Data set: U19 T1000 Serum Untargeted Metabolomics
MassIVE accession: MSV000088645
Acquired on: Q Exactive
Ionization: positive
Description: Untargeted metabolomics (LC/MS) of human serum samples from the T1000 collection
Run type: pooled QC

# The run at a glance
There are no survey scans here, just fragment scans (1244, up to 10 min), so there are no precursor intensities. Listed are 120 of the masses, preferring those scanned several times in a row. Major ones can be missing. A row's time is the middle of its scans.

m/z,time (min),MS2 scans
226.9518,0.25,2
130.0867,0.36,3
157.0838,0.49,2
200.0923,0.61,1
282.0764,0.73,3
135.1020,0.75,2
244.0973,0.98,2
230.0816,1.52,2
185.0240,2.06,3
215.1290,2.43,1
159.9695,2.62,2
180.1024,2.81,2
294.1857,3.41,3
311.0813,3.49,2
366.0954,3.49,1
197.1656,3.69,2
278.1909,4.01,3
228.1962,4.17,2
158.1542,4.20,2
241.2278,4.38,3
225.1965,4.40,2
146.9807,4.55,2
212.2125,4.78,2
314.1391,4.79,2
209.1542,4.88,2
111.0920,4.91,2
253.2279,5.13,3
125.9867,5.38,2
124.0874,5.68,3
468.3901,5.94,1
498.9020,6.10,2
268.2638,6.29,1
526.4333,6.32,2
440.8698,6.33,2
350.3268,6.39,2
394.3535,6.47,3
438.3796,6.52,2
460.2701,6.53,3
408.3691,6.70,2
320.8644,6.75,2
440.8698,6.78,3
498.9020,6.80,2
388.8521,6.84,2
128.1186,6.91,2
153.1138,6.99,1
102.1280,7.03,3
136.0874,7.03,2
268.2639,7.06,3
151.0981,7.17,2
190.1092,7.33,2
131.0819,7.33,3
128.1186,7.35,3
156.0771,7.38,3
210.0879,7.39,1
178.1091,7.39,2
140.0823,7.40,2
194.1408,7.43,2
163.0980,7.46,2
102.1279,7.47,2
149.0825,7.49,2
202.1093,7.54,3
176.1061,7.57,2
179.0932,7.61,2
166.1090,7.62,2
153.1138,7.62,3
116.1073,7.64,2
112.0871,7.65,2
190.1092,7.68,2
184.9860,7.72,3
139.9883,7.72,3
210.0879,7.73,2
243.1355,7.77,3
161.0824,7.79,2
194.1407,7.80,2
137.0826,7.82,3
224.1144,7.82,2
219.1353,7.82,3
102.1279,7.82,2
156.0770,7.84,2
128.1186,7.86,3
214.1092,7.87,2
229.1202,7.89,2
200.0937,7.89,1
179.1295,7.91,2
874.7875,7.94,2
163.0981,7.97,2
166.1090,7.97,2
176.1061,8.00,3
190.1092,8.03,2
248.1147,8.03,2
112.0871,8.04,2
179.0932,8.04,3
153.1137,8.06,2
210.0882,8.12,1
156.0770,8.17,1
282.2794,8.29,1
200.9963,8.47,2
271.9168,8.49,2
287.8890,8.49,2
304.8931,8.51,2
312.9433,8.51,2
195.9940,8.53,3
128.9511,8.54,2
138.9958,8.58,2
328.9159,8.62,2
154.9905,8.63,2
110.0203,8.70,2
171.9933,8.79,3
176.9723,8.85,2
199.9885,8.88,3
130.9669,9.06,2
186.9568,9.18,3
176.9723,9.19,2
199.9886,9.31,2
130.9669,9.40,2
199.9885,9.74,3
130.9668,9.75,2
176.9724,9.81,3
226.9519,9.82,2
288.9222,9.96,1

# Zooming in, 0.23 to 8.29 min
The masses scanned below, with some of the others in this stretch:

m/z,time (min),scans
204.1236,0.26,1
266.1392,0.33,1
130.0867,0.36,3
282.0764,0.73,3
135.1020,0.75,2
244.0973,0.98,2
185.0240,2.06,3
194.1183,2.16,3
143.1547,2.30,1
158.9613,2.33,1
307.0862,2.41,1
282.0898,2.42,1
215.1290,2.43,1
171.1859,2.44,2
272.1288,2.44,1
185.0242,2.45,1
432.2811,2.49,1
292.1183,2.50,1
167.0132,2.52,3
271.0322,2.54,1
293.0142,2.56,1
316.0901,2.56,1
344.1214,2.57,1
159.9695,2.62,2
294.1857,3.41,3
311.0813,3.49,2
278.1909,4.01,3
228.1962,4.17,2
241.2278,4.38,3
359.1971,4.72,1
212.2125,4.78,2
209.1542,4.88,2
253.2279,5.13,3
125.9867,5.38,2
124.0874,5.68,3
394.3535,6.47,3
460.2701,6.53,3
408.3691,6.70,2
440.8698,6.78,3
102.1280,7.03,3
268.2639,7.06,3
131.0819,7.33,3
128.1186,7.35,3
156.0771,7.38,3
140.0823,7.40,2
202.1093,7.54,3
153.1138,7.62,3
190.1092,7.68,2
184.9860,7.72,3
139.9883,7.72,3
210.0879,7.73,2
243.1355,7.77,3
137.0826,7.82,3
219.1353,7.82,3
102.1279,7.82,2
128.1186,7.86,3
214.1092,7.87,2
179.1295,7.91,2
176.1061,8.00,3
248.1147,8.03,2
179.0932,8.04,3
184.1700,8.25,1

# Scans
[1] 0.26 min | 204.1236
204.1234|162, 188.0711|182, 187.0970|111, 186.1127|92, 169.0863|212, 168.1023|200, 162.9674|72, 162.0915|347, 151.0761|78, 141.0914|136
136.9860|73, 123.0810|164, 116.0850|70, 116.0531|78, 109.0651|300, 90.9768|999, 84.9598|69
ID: Ion formula probably C9H18NO4+. Much of the strong signal is not assigned to this ion.

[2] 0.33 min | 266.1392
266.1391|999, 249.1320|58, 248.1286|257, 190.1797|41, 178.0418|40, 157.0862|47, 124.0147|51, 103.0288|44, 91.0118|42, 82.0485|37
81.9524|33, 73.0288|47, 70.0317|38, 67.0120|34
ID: Ion formula probably C14H20NO4+.

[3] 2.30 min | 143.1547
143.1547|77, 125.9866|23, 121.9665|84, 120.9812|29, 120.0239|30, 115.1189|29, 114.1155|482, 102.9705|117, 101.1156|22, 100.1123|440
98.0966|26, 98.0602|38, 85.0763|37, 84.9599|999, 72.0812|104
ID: C8H19N2+; most likely C8H18N2 as [M+H]+. No structure assigned. Much of the strong signal is not assigned to this ion.

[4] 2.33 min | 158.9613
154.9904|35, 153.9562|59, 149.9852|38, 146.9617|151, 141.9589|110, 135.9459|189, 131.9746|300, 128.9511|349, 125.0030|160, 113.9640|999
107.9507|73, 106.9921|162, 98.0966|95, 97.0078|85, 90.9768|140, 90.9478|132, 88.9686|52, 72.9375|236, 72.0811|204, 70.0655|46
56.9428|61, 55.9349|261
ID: Reads as salt cluster ion. Estimated probability 0.80.

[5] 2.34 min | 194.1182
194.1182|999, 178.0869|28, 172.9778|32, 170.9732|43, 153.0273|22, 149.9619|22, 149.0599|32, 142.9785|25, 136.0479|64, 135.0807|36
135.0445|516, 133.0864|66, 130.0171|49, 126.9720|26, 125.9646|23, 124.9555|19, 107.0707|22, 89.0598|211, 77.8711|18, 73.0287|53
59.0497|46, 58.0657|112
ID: Ion formula probably C11H16NO2+. Estimated probability 0.66.
Annotated peaks: 194.1182 = C11H16NO2+ (precursor); 178.0869 = C10H12NO2+ loss of CH4; 149.0599 = C9H9O2+ loss of C2H7N; 135.0807 = C9H11O+ loss of C2H5NO; 135.0445 = C8H7O2+ loss of C3H9N; 73.0287 = C3H5O2+; 59.0497 = C3H7O+; 58.0657 = C3H8N+
Ranked candidates for C11H16NO2 [M]+: 40% (3-carboxyphenyl)methyl-trimethylazanium, C[N+](C)(C)Cc1cccc(C(=O)O)c1; 5% (4-carboxyphenyl)methyl-trimethylazanium, C[N+](C)(C)Cc1ccc(C(=O)O)cc1; 55% not listed

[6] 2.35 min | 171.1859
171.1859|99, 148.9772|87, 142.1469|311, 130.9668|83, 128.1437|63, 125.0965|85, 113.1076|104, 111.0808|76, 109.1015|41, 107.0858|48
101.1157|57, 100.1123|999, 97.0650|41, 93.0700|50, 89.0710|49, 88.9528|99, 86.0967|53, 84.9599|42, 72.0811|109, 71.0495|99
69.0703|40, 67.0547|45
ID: C10H23N2+; most likely C10H22N2 as [M+H]+. No structure assigned. Estimated probability 0.86.
Annotated peaks: 171.1859 = C10H23N2+ (precursor); 128.1437 = C8H18N+ loss of C2H5N; 113.1076 = C6H13N2+ loss of C4H10; 100.1123 = C6H14N+ loss of C4H9N; 93.0700 = C7H9+; 86.0967 = C5H12N+ loss of C5H11N; 72.0811 = C4H10N+ loss of C6H13N; 69.0703 = C5H9+; 67.0547 = C5H7+
Ranked candidates for C10H22N2 [M+H]+: 17% N,N,N',N'-tetraethylethene-1,2-diamine, CCN(C=CN(CC)CC)CC; 83% not listed

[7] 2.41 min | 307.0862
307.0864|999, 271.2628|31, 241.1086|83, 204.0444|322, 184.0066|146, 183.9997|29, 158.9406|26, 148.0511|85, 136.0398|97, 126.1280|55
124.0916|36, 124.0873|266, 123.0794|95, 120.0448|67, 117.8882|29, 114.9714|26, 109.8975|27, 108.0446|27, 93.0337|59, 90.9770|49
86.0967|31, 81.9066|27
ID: [M+H]+ of C13H14N4O3S, probably Cc1cc(C)nc(NS(=O)(=O)c2ccc(NC=O)cc2)n1. Estimated probability 0.70.
Annotated peaks: 307.0864 = C13H15N4O3S+ (precursor); 241.1086 = C13H13N4O+ loss of H2O2S; 204.0444 = C6H10N3O3S+; 184.0066 = C7H6NO3S+ (*S(=O)(=O)c1ccc(NC=O)cc1); 148.0511 = C7H6N3O+; 136.0398 = C7H6NO2+; 124.0873 = C6H10N3+ (*Nc1nc(C)cc(C)n1); 123.0794 = C6H9N3+•; 120.0448 = C7H6NO+ (*c1ccc(NC=O)cc1); 108.0446 = C6H6NO+; 93.0337 = C6H5O+
Ranked candidates for C13H14N4O3S [M+H]+: 70% Cc1cc(C)nc(NS(=O)(=O)c2ccc(NC=O)cc2)n1; 30% not listed

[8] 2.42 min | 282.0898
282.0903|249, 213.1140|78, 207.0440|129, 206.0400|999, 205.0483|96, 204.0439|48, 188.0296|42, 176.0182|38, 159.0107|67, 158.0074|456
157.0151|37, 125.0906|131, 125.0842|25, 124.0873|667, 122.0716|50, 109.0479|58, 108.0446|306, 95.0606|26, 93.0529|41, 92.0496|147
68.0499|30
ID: Small ions: 124.0873 C6H10N3+, 122.0716 C6H8N3+, 108.0446 C6H6NO+, 92.0496 C6H6N+. No formula scored well. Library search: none.

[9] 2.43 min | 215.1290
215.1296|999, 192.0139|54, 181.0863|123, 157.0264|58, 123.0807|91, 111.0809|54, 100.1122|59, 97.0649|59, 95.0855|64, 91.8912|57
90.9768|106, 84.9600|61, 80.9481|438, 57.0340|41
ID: Reads as inorganic or metal-containing ion. This scan alone may not settle the call. Estimated probability 0.78.

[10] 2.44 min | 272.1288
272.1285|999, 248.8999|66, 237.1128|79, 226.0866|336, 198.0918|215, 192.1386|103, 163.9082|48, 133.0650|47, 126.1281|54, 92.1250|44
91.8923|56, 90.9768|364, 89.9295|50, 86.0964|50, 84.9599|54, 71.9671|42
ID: Ion formula probably C16H18NO3+. This scan alone may not settle the call.

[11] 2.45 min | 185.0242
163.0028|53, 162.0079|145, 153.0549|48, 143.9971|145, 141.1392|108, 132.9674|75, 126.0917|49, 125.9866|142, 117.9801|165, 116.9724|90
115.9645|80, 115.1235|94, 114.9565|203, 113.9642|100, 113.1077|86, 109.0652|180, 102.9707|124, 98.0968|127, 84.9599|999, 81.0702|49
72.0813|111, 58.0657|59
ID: Reads as inorganic or metal-containing ion. Estimated probability 0.80.

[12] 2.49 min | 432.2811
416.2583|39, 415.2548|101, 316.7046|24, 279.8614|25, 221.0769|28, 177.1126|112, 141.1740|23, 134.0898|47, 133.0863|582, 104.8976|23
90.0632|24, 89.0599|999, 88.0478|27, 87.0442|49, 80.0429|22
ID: [M+NH4]+ of C18H38O10, probably Nonaethylene glycol, OCCOCCOCCOCCOCCOCCOCCOCCOCCO. Estimated probability 0.86.
Annotated peaks: 415.2548 = C18H39O10+ loss of NH3; 177.1126 = C8H17O4+ (*CCOCCOCCOCCO); 133.0863 = C6H13O3+ (*CCOCCOCCO); 89.0599 = C4H9O2+ (*CCOCCO); 87.0442 = C4H7O2+
Ranked candidates for C18H38O10 [M+NH4]+: 86% Nonaethylene glycol, OCCOCCOCCOCCOCCOCCOCCOCCOCCO; 14% not listed

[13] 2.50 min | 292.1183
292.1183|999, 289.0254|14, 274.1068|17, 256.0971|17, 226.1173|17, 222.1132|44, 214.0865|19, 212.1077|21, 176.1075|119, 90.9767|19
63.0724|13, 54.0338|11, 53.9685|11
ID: Ion formula probably C15H18NO5+. Estimated probability 0.81.
Annotated peaks: 292.1183 = C15H18NO5+ (precursor); 256.0971 = C15H14NO3+ loss of 2 H2O; 222.1132 = C12H16NO3+ loss of C3H2O2; 214.0865 = C13H12NO2+ loss of C2H6O3; 212.1077 = C14H14NO+ loss of CH4O4; 176.1075 = C11H14NO+; 54.0338 = C3H4N+

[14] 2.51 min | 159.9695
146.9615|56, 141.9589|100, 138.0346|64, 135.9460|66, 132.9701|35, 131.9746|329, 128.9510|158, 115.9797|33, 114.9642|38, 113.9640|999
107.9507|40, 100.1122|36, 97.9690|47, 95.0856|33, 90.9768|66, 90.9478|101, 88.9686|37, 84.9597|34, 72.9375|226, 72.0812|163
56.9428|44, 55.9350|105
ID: Reads as inorganic or metal-containing ion. Estimated probability 0.80.

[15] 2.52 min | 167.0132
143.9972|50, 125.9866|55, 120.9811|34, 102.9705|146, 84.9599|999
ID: Reads as inorganic or metal-containing ion. Estimated probability 0.80.

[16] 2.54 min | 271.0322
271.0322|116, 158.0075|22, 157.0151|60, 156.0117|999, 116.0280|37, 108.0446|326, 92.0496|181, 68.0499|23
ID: C9H10N4O2S2, seen as [M+H]+. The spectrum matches sulfamethizole, Cc1nnc(NS(=O)(=O)c2ccc(N)cc2)s1 (MSI level 2).
Annotated peaks: 271.0322 = C9H11N4O2S2+ (precursor); 156.0117 = C6H6NO2S+ (*S(=O)(=O)c1ccc(N)cc1); 116.0280 = C3H6N3S+; 108.0446 = C6H6NO+; 92.0496 = C6H6N+ (*c1ccc(N)cc1)

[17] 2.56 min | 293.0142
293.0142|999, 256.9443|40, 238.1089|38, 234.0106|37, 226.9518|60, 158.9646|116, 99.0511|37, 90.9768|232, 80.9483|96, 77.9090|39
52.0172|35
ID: Comes out with scan 16, and the two masses fit one molecule, C9H10N4O2S2, as [M+H]+ there and [M+Na]+ here. So this ion is probably C9H10N4NaO2S2+.

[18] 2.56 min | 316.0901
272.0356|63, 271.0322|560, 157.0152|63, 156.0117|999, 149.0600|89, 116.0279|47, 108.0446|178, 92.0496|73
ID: Losses from the precursor: C2H7N to 271.0322. Small ions: 108.0446 C6H6NO+, 92.0496 C6H6N+. No formula scored well. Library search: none.

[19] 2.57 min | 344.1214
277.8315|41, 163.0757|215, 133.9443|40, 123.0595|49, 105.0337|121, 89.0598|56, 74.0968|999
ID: Small ions: 89.0598 C4H9O2+, 74.0968 C4H12N+. No formula scored well. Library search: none.

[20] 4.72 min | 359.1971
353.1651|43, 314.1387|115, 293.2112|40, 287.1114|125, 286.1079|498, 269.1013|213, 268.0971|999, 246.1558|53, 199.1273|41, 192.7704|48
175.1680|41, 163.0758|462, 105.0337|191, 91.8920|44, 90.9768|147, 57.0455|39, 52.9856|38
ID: Losses from the precursor: C2H7N to 314.1387. Ranked ion formulas (unconfirmed): C20H27N2O4+ 0.16. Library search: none.

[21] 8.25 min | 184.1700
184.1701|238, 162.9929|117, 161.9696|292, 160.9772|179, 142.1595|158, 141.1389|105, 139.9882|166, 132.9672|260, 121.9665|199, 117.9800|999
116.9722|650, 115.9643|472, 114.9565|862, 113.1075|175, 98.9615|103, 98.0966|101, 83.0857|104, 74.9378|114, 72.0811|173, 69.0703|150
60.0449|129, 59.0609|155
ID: Ion formula probably C11H22NO+. Much of the strong signal is not assigned to this ion.

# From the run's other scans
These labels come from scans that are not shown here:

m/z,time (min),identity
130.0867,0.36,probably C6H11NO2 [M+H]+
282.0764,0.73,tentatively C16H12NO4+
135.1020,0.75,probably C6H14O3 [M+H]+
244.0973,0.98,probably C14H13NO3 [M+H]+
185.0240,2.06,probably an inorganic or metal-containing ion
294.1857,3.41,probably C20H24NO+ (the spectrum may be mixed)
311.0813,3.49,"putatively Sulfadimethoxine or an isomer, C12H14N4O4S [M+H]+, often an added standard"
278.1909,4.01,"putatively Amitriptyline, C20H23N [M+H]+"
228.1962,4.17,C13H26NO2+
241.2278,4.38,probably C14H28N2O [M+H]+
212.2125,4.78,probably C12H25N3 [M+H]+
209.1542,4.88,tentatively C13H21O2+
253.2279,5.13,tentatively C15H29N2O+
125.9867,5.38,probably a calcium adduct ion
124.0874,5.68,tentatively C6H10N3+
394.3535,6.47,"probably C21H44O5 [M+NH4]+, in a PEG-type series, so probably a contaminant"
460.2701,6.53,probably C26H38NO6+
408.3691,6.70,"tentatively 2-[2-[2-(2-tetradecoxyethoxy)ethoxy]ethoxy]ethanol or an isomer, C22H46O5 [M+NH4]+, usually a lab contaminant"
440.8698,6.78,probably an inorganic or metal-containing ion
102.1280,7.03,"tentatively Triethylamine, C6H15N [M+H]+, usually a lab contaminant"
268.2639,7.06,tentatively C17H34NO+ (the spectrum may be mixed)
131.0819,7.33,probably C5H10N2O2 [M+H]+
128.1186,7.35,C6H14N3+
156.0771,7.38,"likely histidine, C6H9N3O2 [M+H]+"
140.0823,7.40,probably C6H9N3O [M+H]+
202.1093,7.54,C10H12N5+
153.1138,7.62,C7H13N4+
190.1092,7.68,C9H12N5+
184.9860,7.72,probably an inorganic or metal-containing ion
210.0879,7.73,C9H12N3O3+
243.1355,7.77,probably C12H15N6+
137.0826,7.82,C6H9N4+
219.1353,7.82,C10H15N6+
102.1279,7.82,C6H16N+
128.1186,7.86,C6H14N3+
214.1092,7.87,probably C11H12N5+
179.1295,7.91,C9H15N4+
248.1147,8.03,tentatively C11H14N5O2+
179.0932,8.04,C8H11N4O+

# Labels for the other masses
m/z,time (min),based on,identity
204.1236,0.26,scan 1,tentatively C9H18NO4+ (the spectrum may be mixed)
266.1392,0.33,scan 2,tentatively C14H20NO4+
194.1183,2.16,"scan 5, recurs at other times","tentatively C11H16NO2+ (perhaps background, or a peak's tail)"
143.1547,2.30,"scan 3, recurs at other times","probably C8H18N2 [M+H]+ (the spectrum may be mixed) (perhaps background, or a peak's tail)"
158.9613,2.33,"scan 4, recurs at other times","probably a salt cluster ion (perhaps background, or a peak's tail)"
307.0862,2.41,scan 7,"likely Cc1cc(C)nc(NS(=O)(=O)c2ccc(NC=O)cc2)n1, C13H14N4O3S [M+H]+"
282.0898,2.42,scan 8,unknown
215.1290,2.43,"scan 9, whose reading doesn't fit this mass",unknown
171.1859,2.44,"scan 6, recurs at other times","probably C10H22N2 [M+H]+ (perhaps background, or a peak's tail)"
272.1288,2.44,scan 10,tentatively C16H18NO3+
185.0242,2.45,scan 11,probably an inorganic or metal-containing ion
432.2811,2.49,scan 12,"likely Nonaethylene glycol, C18H38O10 [M+NH4]+, usually a lab contaminant"
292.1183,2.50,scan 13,tentatively C15H18NO5+
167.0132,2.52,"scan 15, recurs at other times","probably an inorganic or metal-containing ion (perhaps background, or a peak's tail)"
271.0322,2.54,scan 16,"putatively sulfamethizole, C9H10N4O2S2 [M+H]+, often an added standard"
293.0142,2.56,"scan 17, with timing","probably [M+Na]+ of the molecule that gives 271.0322 (putatively sulfamethizole), often an added standard"
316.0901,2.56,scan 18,unknown
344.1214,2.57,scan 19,unknown
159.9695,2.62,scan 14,probably an inorganic or metal-containing ion
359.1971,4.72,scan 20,unknown
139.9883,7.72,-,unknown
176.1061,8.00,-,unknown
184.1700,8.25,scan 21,tentatively C11H22NO+ (the spectrum may be mixed)

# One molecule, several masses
- At 2.54 min, 2 masses probably come from one molecule, putatively sulfamethizole (C9H10N4O2S2), often an added standard: 271.0322 [M+H]+ and 293.0142 [M+Na]+.